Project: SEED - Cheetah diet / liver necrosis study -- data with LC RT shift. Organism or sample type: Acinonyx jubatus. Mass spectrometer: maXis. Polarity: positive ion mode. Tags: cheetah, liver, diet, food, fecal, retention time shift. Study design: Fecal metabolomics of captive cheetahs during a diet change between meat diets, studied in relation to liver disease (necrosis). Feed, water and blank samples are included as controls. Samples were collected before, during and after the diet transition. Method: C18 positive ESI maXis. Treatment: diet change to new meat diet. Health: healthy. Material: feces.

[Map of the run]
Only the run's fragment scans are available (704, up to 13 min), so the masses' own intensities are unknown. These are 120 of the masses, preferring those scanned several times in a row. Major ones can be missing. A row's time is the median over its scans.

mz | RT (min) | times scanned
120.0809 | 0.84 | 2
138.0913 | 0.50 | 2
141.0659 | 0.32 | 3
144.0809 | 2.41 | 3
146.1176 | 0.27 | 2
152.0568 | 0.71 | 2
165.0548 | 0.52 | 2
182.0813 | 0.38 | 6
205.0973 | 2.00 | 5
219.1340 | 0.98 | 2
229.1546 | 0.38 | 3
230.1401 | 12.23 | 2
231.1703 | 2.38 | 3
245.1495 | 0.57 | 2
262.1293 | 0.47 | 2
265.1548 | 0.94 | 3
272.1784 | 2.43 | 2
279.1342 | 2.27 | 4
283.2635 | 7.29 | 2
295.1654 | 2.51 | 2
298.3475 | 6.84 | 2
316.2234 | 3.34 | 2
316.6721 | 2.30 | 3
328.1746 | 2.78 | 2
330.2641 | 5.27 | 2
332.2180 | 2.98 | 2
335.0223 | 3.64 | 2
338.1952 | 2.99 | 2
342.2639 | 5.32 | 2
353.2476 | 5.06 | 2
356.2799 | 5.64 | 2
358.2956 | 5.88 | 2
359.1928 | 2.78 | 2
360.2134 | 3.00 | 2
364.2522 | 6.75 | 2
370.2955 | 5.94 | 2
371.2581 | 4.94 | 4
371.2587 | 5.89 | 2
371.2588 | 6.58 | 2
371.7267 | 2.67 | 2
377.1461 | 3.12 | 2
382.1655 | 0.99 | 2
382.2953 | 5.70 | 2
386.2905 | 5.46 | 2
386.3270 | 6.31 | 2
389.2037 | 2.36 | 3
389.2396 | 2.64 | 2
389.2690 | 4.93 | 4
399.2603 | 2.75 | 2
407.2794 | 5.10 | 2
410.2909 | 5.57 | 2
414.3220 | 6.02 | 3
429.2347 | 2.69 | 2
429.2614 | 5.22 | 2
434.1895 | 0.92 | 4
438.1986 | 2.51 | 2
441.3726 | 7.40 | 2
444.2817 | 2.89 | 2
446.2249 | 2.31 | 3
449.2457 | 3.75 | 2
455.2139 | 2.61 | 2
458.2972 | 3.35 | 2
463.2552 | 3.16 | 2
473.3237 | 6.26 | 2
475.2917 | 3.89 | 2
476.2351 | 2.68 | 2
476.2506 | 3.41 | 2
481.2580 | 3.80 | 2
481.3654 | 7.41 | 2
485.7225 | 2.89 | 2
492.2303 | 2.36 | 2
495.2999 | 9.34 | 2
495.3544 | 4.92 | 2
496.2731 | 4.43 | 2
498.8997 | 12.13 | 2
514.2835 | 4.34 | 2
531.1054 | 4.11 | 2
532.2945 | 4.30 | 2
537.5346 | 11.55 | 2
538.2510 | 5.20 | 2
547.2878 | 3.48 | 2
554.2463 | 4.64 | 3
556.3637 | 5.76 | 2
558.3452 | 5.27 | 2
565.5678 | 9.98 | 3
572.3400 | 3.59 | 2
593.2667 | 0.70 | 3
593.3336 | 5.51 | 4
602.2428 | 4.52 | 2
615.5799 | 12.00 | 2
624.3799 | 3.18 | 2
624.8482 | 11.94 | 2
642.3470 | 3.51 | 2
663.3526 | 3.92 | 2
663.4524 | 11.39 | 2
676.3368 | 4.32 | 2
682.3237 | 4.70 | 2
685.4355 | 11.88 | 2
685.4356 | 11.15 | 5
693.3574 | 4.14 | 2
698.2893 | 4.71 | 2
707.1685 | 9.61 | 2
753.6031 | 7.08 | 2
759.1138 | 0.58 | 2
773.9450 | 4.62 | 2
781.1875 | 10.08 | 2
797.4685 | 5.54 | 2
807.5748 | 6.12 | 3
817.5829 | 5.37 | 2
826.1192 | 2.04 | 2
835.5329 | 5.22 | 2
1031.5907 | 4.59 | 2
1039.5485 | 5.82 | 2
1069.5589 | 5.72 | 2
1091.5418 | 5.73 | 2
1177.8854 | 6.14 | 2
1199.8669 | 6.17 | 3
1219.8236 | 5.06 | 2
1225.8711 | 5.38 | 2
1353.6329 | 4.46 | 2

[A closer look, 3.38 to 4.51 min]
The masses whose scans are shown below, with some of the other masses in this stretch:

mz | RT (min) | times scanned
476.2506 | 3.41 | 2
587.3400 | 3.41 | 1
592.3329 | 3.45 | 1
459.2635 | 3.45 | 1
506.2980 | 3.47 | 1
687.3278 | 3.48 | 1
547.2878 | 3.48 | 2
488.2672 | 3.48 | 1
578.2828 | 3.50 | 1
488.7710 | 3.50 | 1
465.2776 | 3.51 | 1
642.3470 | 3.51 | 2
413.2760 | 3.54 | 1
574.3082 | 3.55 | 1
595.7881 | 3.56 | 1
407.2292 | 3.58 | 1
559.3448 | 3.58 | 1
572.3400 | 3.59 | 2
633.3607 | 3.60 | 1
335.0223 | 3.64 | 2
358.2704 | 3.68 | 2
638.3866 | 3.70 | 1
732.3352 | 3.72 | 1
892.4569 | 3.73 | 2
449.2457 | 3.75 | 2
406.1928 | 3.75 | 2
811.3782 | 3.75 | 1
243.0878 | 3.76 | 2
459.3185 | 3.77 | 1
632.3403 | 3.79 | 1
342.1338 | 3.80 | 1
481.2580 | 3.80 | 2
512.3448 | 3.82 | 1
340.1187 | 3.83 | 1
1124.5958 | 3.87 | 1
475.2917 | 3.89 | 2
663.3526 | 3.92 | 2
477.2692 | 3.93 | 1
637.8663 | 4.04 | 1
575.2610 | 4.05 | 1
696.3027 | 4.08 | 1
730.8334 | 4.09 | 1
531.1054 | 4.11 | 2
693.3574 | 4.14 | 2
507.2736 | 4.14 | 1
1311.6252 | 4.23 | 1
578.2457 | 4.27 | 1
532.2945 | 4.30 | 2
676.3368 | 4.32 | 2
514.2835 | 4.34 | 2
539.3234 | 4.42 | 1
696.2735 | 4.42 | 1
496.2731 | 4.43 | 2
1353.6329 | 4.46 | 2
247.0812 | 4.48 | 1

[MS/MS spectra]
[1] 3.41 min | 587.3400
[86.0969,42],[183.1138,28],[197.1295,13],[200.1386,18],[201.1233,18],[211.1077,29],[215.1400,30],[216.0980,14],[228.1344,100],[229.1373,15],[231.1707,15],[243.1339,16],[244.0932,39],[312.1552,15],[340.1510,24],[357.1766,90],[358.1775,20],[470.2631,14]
C26H47N6O9+; most likely C26H46N6O9 as [M+H]+. No structure assigned. (p = 0.98).
Assigned peaks: 86.0969 C5H12N+; 183.1138 C9H15N2O2+; 197.1295 C10H17N2O2+; 201.1233 C9H17N2O3+; 211.1077 C10H15N2O3+; 215.1400 C10H19N2O3+; 216.0980 C8H14N3O4+; 228.1344 C10H18N3O3+; 231.1707 C11H23N2O3+; 243.1339 C11H19N2O4+; 244.0932 C9H14N3O5+; 312.1552 C14H22N3O5+; 340.1510 C15H22N3O6+; 357.1766 C15H25N4O6+

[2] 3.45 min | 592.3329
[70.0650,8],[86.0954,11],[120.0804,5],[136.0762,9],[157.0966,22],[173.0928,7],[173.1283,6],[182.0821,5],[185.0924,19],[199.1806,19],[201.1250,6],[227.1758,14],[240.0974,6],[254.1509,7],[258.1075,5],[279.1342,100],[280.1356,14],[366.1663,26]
C29H46N5O8+; most likely C29H45N5O8 as [M+H]+. No structure assigned. (p = 0.98). Class: Polypeptides.
Assigned peaks: 70.0650 C4H8N+; 120.0804 C8H10N+; 136.0762 C8H10NO+; 157.0966 C7H13N2O2+; 173.0928 C7H13N2O3+; 173.1283 C8H17N2O2+; 182.0821 C9H12NO3+; 185.0924 C8H13N2O3+; 199.1806 C11H23N2O+; 227.1758 C12H23N2O2+; 240.0974 C10H14N3O4+; 254.1509 C12H20N3O3+; 279.1342 C14H19N2O4+; 366.1663 C17H24N3O6+
Ranked candidates for C29H45N5O8 [M+H]+: CCC(C)C(N)C(=O)NC(C(=O)NC(CO)C(=O)N1CCCC1C(=O)NC(Cc1ccc(O)cc1)C(=O)O)C(C)CC (in silico): 0.05; CC(C)CC(N)C(=O)NC(CC(C)C)C(=O)NC(CO)C(=O)N1CCCC1C(=O)NC(Cc1ccc(O)cc1)C(=O)O (in silico): 0.04; CCC(C)C(NC(=O)C(N)CC(C)C)C(=O)NC(CO)C(=O)N1CCCC1C(=O)NC(Cc1ccc(O)cc1)C(=O)O (in silico): 0.03; none of these: 0.88

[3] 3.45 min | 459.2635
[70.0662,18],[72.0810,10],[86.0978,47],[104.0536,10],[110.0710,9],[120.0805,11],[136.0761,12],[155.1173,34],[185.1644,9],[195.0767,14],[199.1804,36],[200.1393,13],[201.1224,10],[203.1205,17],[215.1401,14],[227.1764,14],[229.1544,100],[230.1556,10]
C21H39N4O5S+; most likely C21H38N4O5S as [M+H]+. No structure assigned. (p = 0.94).
Assigned peaks: 70.0662 C4H8N+; 72.0810 C4H10N+; 104.0536 C4H10NS+; 110.0710 C5H8N3+; 120.0805 C8H10N+; 136.0761 C8H10NO+; 155.1173 C8H15N2O+; 185.1644 C10H21N2O+; 195.0767 C9H11N2O3+; 199.1804 C11H23N2O+; 200.1393 C9H18N3O2+; 215.1401 C10H19N2O3+; 227.1764 C12H23N2O2+; 229.1544 C11H21N2O3+

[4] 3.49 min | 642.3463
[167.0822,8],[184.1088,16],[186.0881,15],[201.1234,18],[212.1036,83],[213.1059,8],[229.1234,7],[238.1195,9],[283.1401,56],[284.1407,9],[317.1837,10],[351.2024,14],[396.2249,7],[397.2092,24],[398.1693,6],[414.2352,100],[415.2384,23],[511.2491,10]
C28H48N7O10+; most likely C28H47N7O10 as [M+H]+. No structure assigned. (p = 0.98).
Assigned peaks: 167.0822 C8H11N2O2+; 184.1088 C8H14N3O2+; 186.0881 C7H12N3O3+; 201.1234 C9H17N2O3+; 212.1036 C9H14N3O3+; 229.1234 C15H17O2+; 238.1195 C11H16N3O3+; 396.2249 C18H30N5O5+; 397.2092 C18H29N4O6+; 414.2352 C18H32N5O6+

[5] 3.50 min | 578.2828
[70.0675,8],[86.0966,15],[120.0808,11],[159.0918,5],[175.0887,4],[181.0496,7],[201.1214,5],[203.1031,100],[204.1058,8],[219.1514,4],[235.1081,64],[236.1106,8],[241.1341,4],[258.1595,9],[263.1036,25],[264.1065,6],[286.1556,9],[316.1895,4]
C27H40N5O9+; most likely C27H39N5O9 as [M+H]+. No structure assigned. (p = 0.96). Class: Polypeptides.
Assigned peaks: 86.0966 C5H12N+; 120.0808 C8H10N+; 159.0918 C10H11N2+; 181.0496 C9H9O4+; 203.1031 C8H15N2O4+; 235.1081 C12H15N2O3+; 241.1341 C15H17N2O+; 258.1595 C15H20N3O+; 263.1036 C13H15N2O4+; 286.1556 C16H20N3O2+
Ranked candidates for C27H39N5O9 [M+H]+: CC(C)CC(NC(=O)C(Cc1ccccc1)NC(=O)C(N)CC(=O)O)C(=O)N1CCCC1C(=O)NC(CO)C(=O)O (in silico): 0.11; CCC(C)C(NC(=O)C(Cc1ccccc1)NC(=O)C(N)CC(=O)O)C(=O)N1CCCC1C(=O)NC(CO)C(=O)O (in silico): 0.07; none of these: 0.82

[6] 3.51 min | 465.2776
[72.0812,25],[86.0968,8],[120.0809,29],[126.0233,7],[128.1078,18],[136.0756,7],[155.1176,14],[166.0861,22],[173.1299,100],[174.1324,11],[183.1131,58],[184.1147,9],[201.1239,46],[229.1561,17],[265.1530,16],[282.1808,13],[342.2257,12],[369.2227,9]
Fragments with one fitting formula: 136.0756 C8H10NO+, 120.0809 C8H10N+, 86.0968 C5H12N+, 72.0812 C4H10N+. Often a marker: 120.0809 (phenylalanine immonium); isomers are possible. No formula scored well. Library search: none.

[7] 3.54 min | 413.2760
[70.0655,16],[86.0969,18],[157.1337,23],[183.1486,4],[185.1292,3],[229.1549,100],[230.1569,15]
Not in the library, but it fragments like diprotin A (CCC(C)C(N)C(=O)N1CCCC1C(=O)NC(C(=O)O)C(C)CC) offset by +71.0371 = +C3H5NO. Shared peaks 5, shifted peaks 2. That gives C20H36N4O5 ([M+H]+). The scaffold is a hypothesis.
Assigned peaks: 70.0655 C4H8N+; 86.0969 C5H12N+; 157.1337 C8H17N2O+; 183.1486 C10H19N2O+; 229.1549 C11H21N2O3+

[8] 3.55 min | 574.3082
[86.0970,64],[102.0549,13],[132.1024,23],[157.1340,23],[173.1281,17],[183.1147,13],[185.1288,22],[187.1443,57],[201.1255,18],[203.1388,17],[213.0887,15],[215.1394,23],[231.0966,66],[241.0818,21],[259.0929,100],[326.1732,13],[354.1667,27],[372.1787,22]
C25H44N5O10+; most likely C25H43N5O10 as [M+H]+. No structure assigned. (p = 0.96).
Assigned peaks: 86.0970 C5H12N+; 102.0549 C4H8NO2+; 132.1024 C6H14NO2+; 157.1340 C8H17N2O+; 173.1281 C8H17N2O2+; 185.1288 C9H17N2O2+; 187.1443 C9H19N2O2+; 201.1255 C12H15N3+•; 203.1388 C9H19N2O3+; 215.1394 C10H19N2O3+; 231.0966 C7H13N5O4+•; 241.0818 C10H13N2O5+; 259.0929 C10H15N2O6+; 326.1732 C17H26O6+•; 354.1667 C16H24N3O6+; 372.1787 C18H28O8+•

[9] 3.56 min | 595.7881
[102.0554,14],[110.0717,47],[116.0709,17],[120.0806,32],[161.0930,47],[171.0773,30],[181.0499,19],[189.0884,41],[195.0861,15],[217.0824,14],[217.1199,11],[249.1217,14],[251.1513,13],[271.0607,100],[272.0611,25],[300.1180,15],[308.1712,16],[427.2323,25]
Fragments with one fitting formula: 120.0806 C8H10N+, 116.0709 C5H10NO2+, 110.0717 C5H8N3+, 102.0554 C4H8NO2+. Often a marker: 120.0806 (phenylalanine immonium), 110.0717 (histidine immonium); isomers are possible. No formula scored well. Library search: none.

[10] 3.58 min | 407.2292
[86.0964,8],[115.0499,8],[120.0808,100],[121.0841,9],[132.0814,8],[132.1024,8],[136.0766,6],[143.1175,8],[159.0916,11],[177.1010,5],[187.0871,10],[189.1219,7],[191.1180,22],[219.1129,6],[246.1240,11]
C20H31N4O5+; most likely C20H30N4O5 as [M+H]+. No structure assigned. (p = 0.97). Class: Polypeptides.
Assigned peaks: 86.0964 C5H12N+; 115.0499 C4H7N2O2+; 120.0808 C8H10N+; 132.0814 C9H10N+; 132.1024 C6H14NO2+; 136.0766 C8H10NO+; 143.1175 C7H15N2O+; 159.0916 C10H11N2+; 187.0871 C11H11N2O+; 191.1180 C11H15N2O+; 219.1129 C12H15N2O2+; 246.1240 C13H16N3O2+

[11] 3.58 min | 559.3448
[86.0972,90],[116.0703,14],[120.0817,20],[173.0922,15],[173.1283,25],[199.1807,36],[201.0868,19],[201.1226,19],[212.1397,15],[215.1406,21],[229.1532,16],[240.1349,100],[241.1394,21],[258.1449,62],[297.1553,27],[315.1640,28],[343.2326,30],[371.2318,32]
C25H47N6O8+; most likely C25H46N6O8 as [M+H]+. No structure assigned. (p = 0.93).
Assigned peaks: 86.0972 C5H12N+; 116.0703 C5H10NO2+; 120.0817 C8H10N+; 173.0922 C7H13N2O3+; 173.1283 C8H17N2O2+; 199.1807 C11H23N2O+; 201.0868 C8H13N2O4+; 212.1397 C10H18N3O2+; 240.1349 C11H18N3O3+; 258.1449 C11H20N3O4+; 371.2318 C19H33NO6+•

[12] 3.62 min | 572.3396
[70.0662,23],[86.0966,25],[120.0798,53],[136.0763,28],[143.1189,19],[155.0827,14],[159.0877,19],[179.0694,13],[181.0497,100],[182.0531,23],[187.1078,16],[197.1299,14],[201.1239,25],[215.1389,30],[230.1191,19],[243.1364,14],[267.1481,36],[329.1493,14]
C25H46N7O8+; most likely C25H45N7O8 as [M+H]+. No structure assigned. (p = 0.92). Class: Carboxylic acids and derivatives. This scan alone may not settle the call.
Assigned peaks: 70.0662 C4H8N+; 86.0966 C5H12N+; 136.0763 C8H10NO+; 143.1189 C7H15N2O+; 155.0827 C7H11N2O2+; 159.0877 C5H11N4O2+; 179.0694 C8H9N3O2+•; 181.0497 C9H9O4+; 187.1078 C8H15N2O3+; 201.1239 C9H17N2O3+; 215.1389 C10H19N2O3+; 243.1364 C12H15N6+; 267.1481 C15H17N5+•

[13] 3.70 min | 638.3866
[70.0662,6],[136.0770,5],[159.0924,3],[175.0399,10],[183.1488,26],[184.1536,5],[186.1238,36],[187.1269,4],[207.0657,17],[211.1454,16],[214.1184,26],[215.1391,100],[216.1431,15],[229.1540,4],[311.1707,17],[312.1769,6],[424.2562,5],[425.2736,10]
Ion formula probably C30H52N7O8+. (p = 0.64).
Assigned peaks: 70.0662 C4H8N+; 175.0399 C10H7O3+; 183.1488 C10H19N2O+; 186.1238 C8H16N3O2+; 207.0657 C11H11O4+; 214.1184 C9H16N3O3+; 215.1391 C10H19N2O3+; 311.1707 C13H27O8+; 424.2562 C20H34N5O5+

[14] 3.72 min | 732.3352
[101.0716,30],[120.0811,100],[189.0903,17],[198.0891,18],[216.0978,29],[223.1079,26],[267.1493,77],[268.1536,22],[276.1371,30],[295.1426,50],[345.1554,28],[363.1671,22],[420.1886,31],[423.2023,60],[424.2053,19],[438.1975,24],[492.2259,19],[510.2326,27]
C37H46N7O9+; most likely C37H45N7O9 as [M+H]+. No structure assigned. (p = 0.98). Class: Polypeptides.
Assigned peaks: 101.0716 C4H9N2O+; 120.0811 C8H10N+; 189.0903 C12H13O2+; 198.0891 C10H14O4+•; 216.0978 C8H14N3O4+; 223.1079 C11H15N2O3+; 267.1493 C17H19N2O+; 276.1371 C17H16N4+•; 363.1671 C17H23N4O5+; 420.1886 C19H26N5O6+
Ranked candidates for C37H45N7O9 [M+H]+: NC(=O)CCC(NC(=O)C(Cc1ccccc1)NC(=O)C(N)Cc1ccccc1)C(=O)NC(CO)C(=O)NC(Cc1ccccc1)C(=O)NCC(=O)O (in silico): 0.22; none of these: 0.78

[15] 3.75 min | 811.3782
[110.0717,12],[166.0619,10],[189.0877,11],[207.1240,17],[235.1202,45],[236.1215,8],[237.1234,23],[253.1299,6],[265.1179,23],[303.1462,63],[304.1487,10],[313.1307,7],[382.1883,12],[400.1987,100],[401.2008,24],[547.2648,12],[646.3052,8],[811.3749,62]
[M+H]+ of C42H50N8O9; a weak lead is CC(O)C(N)C(=O)NC(Cc1ccc(O)cc1)C(=O)NC(Cc1ccccc1)C(=O)N1CCCC1C(=O)NC(Cc1cnc[nH]1)C(=O)NC(Cc1ccccc1)C(=O)O or something close to it. (p = 0.52). Class: Polypeptides.
Assigned peaks: 110.0717 C5H8N3+; 166.0619 C7H8N3O2+; 235.1202 C11H15N4O2+; 237.1234 C12H17N2O3+; 253.1299 C11H17N4O3+; 265.1179 C13H17N2O4+; 303.1462 C15H19N4O3+; 313.1307 C16H17N4O3+; 382.1883 C20H24N5O3+; 400.1987 C20H26N5O4+; 811.3749 C42H51N8O9+ precursor

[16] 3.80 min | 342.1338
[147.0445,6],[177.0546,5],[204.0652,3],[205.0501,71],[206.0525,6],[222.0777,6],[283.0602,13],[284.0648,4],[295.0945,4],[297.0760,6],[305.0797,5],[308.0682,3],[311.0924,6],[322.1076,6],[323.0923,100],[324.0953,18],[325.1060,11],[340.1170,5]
Ion formula probably C19H20NO5+. Some main peaks are unassigned, so the spectrum may be mixed.

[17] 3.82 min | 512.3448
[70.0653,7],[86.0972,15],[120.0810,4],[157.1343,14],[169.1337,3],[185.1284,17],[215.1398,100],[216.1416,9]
The ion is C25H46N5O6+. (p = 0.99). Class: Polypeptides.
Assigned peaks: 70.0653 C4H8N+; 86.0972 C5H12N+; 157.1343 C8H17N2O+; 185.1284 C9H17N2O2+; 215.1398 C10H19N2O3+

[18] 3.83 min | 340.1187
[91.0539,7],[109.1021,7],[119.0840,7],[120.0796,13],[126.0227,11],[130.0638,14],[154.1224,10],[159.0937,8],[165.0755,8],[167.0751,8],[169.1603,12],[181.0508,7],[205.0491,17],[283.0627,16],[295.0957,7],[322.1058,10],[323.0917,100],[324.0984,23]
The ion is C19H18NO5+. (p = 1.00).
Assigned peaks: 91.0539 C7H7+; 181.0508 C9H9O4+; 205.0491 C11H9O4+; 323.0917 C19H15O5+ loss of NH3

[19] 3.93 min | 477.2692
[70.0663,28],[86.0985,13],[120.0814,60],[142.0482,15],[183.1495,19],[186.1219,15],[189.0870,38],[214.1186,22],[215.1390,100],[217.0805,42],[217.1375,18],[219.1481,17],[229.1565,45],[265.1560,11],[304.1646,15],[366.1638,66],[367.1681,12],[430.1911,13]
Fragments with one fitting formula: 120.0814 C8H10N+. Often a marker: 120.0814 (phenylalanine immonium); isomers are possible. No formula scored well. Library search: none.

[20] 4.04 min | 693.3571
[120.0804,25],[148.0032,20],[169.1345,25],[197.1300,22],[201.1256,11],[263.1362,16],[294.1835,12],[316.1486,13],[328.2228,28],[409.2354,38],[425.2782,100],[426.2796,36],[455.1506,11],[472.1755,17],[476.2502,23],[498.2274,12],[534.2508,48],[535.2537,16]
No formula scored well. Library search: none.

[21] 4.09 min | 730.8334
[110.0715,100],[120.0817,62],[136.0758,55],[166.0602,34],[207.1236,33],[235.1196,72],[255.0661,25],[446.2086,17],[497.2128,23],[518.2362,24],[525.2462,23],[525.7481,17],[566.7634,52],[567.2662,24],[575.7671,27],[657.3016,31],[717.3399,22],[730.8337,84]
Fragments with one fitting formula: 136.0758 C8H10NO+, 110.0715 C5H8N3+. Often a marker: 136.0758 (tyrosine immonium), 110.0715 (histidine immonium); isomers are possible. No formula scored well. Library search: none.

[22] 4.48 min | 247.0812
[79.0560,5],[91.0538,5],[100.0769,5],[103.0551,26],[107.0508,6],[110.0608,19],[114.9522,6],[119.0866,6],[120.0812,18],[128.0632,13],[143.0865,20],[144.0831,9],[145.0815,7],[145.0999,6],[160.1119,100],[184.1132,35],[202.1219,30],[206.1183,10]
Fragments with one fitting formula: 120.0812 C8H10N+. Often a marker: 120.0812 (phenylalanine immonium); isomers are possible. No formula scored well. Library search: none.

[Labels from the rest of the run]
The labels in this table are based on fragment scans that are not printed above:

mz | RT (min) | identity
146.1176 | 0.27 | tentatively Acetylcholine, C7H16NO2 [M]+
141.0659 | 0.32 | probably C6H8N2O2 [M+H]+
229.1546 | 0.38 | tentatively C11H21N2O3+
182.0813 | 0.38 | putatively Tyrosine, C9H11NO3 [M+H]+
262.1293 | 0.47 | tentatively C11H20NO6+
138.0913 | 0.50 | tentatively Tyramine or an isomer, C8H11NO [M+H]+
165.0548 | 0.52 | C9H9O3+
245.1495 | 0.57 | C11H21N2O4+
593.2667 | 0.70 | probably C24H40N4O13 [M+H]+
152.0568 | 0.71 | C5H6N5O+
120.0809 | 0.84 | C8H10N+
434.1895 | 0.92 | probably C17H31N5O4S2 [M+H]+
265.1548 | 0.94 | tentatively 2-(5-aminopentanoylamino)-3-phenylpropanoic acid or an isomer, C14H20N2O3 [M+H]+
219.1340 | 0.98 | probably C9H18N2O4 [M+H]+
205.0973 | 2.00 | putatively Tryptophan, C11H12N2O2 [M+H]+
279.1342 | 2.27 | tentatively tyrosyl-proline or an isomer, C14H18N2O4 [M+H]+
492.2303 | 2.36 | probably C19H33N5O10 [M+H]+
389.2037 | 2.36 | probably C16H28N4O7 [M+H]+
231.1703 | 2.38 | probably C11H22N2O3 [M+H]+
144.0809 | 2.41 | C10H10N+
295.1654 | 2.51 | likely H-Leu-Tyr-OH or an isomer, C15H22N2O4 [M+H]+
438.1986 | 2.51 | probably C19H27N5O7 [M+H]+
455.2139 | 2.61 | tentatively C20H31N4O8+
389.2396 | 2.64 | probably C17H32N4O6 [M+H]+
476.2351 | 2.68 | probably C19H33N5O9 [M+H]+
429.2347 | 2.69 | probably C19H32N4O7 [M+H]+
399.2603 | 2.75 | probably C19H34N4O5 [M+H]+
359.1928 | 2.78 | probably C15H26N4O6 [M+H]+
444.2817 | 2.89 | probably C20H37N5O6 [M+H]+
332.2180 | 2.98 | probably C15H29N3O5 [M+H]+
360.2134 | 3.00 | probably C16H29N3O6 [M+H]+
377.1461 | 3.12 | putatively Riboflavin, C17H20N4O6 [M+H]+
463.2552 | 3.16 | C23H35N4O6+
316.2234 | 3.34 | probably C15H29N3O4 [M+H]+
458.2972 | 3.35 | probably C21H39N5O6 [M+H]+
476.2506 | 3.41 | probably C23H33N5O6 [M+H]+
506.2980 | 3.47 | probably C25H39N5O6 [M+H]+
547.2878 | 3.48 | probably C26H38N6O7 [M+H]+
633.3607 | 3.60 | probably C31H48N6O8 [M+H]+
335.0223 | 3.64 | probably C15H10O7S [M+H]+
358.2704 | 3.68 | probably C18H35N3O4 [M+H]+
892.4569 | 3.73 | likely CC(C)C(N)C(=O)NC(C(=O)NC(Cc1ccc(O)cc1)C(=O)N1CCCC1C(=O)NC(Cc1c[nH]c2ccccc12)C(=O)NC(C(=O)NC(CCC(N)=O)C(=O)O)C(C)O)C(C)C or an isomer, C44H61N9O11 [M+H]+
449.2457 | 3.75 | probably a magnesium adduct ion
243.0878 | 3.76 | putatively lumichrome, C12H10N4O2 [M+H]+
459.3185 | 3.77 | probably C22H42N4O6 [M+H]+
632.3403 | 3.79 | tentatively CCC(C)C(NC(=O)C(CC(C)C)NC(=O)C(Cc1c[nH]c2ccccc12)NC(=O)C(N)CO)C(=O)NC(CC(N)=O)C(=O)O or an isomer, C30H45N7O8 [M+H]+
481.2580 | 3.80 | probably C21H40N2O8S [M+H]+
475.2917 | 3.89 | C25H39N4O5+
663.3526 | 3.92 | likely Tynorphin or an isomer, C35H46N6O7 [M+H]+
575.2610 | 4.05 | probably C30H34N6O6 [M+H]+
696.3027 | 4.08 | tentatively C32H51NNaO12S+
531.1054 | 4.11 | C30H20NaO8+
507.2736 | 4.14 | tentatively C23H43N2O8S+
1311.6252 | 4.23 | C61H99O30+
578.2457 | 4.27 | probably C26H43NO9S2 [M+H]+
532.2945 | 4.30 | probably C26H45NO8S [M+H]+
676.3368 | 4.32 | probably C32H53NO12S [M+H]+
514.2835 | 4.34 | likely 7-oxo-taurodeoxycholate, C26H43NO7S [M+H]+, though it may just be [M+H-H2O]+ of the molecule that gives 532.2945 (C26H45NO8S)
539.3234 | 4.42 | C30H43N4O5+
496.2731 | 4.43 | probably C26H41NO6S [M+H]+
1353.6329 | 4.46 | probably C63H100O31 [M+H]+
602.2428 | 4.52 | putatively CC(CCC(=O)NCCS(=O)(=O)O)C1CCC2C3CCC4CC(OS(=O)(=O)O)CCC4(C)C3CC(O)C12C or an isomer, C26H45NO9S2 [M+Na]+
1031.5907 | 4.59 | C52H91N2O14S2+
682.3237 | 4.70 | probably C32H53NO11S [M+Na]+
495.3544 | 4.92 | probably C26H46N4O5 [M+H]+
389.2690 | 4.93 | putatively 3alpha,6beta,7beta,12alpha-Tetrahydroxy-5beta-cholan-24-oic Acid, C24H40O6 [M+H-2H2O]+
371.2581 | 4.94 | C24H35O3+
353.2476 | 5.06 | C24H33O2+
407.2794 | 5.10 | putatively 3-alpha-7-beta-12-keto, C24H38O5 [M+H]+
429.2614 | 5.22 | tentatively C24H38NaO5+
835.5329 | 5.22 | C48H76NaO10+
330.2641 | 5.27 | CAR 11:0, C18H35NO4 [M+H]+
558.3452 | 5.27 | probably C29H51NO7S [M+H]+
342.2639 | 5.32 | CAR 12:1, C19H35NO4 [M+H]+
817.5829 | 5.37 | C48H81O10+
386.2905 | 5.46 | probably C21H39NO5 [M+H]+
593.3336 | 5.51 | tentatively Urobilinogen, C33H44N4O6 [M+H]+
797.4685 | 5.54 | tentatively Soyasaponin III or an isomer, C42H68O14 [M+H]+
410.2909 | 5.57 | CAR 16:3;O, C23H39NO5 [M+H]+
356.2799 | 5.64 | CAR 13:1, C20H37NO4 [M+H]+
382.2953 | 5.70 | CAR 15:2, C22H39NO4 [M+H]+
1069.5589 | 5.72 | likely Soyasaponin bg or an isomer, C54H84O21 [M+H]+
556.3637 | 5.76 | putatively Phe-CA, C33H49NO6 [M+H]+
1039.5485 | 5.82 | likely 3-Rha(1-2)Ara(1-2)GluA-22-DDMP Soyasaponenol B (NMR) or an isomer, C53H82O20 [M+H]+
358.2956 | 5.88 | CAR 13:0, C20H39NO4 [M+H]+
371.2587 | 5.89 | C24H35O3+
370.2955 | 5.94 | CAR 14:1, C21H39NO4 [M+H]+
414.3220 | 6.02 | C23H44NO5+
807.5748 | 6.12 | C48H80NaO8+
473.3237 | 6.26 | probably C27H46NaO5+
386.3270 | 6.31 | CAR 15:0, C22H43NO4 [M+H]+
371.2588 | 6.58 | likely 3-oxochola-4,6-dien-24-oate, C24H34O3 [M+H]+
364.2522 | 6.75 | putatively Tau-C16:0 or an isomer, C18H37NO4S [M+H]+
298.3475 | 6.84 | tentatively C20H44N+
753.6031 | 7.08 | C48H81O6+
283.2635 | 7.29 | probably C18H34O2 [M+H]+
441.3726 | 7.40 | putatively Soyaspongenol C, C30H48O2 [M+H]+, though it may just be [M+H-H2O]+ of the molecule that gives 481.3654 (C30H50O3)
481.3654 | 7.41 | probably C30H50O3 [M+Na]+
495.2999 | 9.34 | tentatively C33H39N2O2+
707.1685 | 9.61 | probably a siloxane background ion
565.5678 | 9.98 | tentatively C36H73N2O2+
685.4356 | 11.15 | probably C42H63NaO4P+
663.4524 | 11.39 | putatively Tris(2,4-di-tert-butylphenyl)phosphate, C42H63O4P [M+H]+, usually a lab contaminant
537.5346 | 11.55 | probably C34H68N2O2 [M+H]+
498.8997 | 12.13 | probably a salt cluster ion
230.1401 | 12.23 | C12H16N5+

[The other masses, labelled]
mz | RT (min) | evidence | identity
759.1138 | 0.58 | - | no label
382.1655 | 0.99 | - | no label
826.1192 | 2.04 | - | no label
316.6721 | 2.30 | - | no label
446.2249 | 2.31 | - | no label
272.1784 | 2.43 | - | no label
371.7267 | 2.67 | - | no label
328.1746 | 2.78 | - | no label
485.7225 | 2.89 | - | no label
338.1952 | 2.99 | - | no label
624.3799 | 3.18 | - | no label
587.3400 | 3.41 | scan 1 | probably C26H46N6O9 [M+H]+
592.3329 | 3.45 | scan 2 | probably C29H45N5O8 [M+H]+
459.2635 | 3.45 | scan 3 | probably C21H38N4O5S [M+H]+
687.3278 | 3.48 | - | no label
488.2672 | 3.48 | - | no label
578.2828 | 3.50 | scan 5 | probably C27H39N5O9 [M+H]+
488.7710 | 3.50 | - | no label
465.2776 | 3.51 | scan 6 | no label
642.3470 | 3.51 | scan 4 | probably C28H47N7O10 [M+H]+
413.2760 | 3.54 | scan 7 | probably C20H36N4O5 [M+H]+
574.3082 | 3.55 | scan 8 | probably C25H43N5O10 [M+H]+
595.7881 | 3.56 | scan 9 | no label
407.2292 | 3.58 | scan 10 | probably C20H30N4O5 [M+H]+
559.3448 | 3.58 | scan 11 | probably C25H46N6O8 [M+H]+
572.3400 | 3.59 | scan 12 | probably C25H45N7O8 [M+H]+
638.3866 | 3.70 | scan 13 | tentatively C30H52N7O8+
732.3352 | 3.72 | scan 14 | probably C37H45N7O9 [M+H]+
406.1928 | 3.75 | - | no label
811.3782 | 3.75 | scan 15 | tentatively CC(O)C(N)C(=O)NC(Cc1ccc(O)cc1)C(=O)NC(Cc1ccccc1)C(=O)N1CCCC1C(=O)NC(Cc1cnc[nH]1)C(=O)NC(Cc1ccccc1)C(=O)O or an isomer, C42H50N8O9 [M+H]+
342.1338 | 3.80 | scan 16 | tentatively C19H20NO5+ (the spectrum may be mixed)
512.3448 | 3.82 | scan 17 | C25H46N5O6+
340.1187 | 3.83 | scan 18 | C19H18NO5+
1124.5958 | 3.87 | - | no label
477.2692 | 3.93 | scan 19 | no label
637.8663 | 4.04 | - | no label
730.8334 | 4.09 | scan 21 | no label
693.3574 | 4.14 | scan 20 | no label
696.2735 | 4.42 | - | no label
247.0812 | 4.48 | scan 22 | no label
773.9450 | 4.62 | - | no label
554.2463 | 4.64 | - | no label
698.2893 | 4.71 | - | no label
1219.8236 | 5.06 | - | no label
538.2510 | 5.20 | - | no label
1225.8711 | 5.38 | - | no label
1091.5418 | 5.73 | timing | probably [M+Na]+ of the molecule that gives 1069.5589 (likely Soyasaponin bg or an isomer)
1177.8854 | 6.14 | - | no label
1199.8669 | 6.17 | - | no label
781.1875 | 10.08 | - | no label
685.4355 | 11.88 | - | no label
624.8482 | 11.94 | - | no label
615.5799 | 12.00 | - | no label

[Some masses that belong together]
- At 5.72 min, 2 masses probably come from one molecule, likely Soyasaponin bg or an isomer (C54H84O21): 1069.5589 [M+H]+ and 1091.5418 [M+Na]+.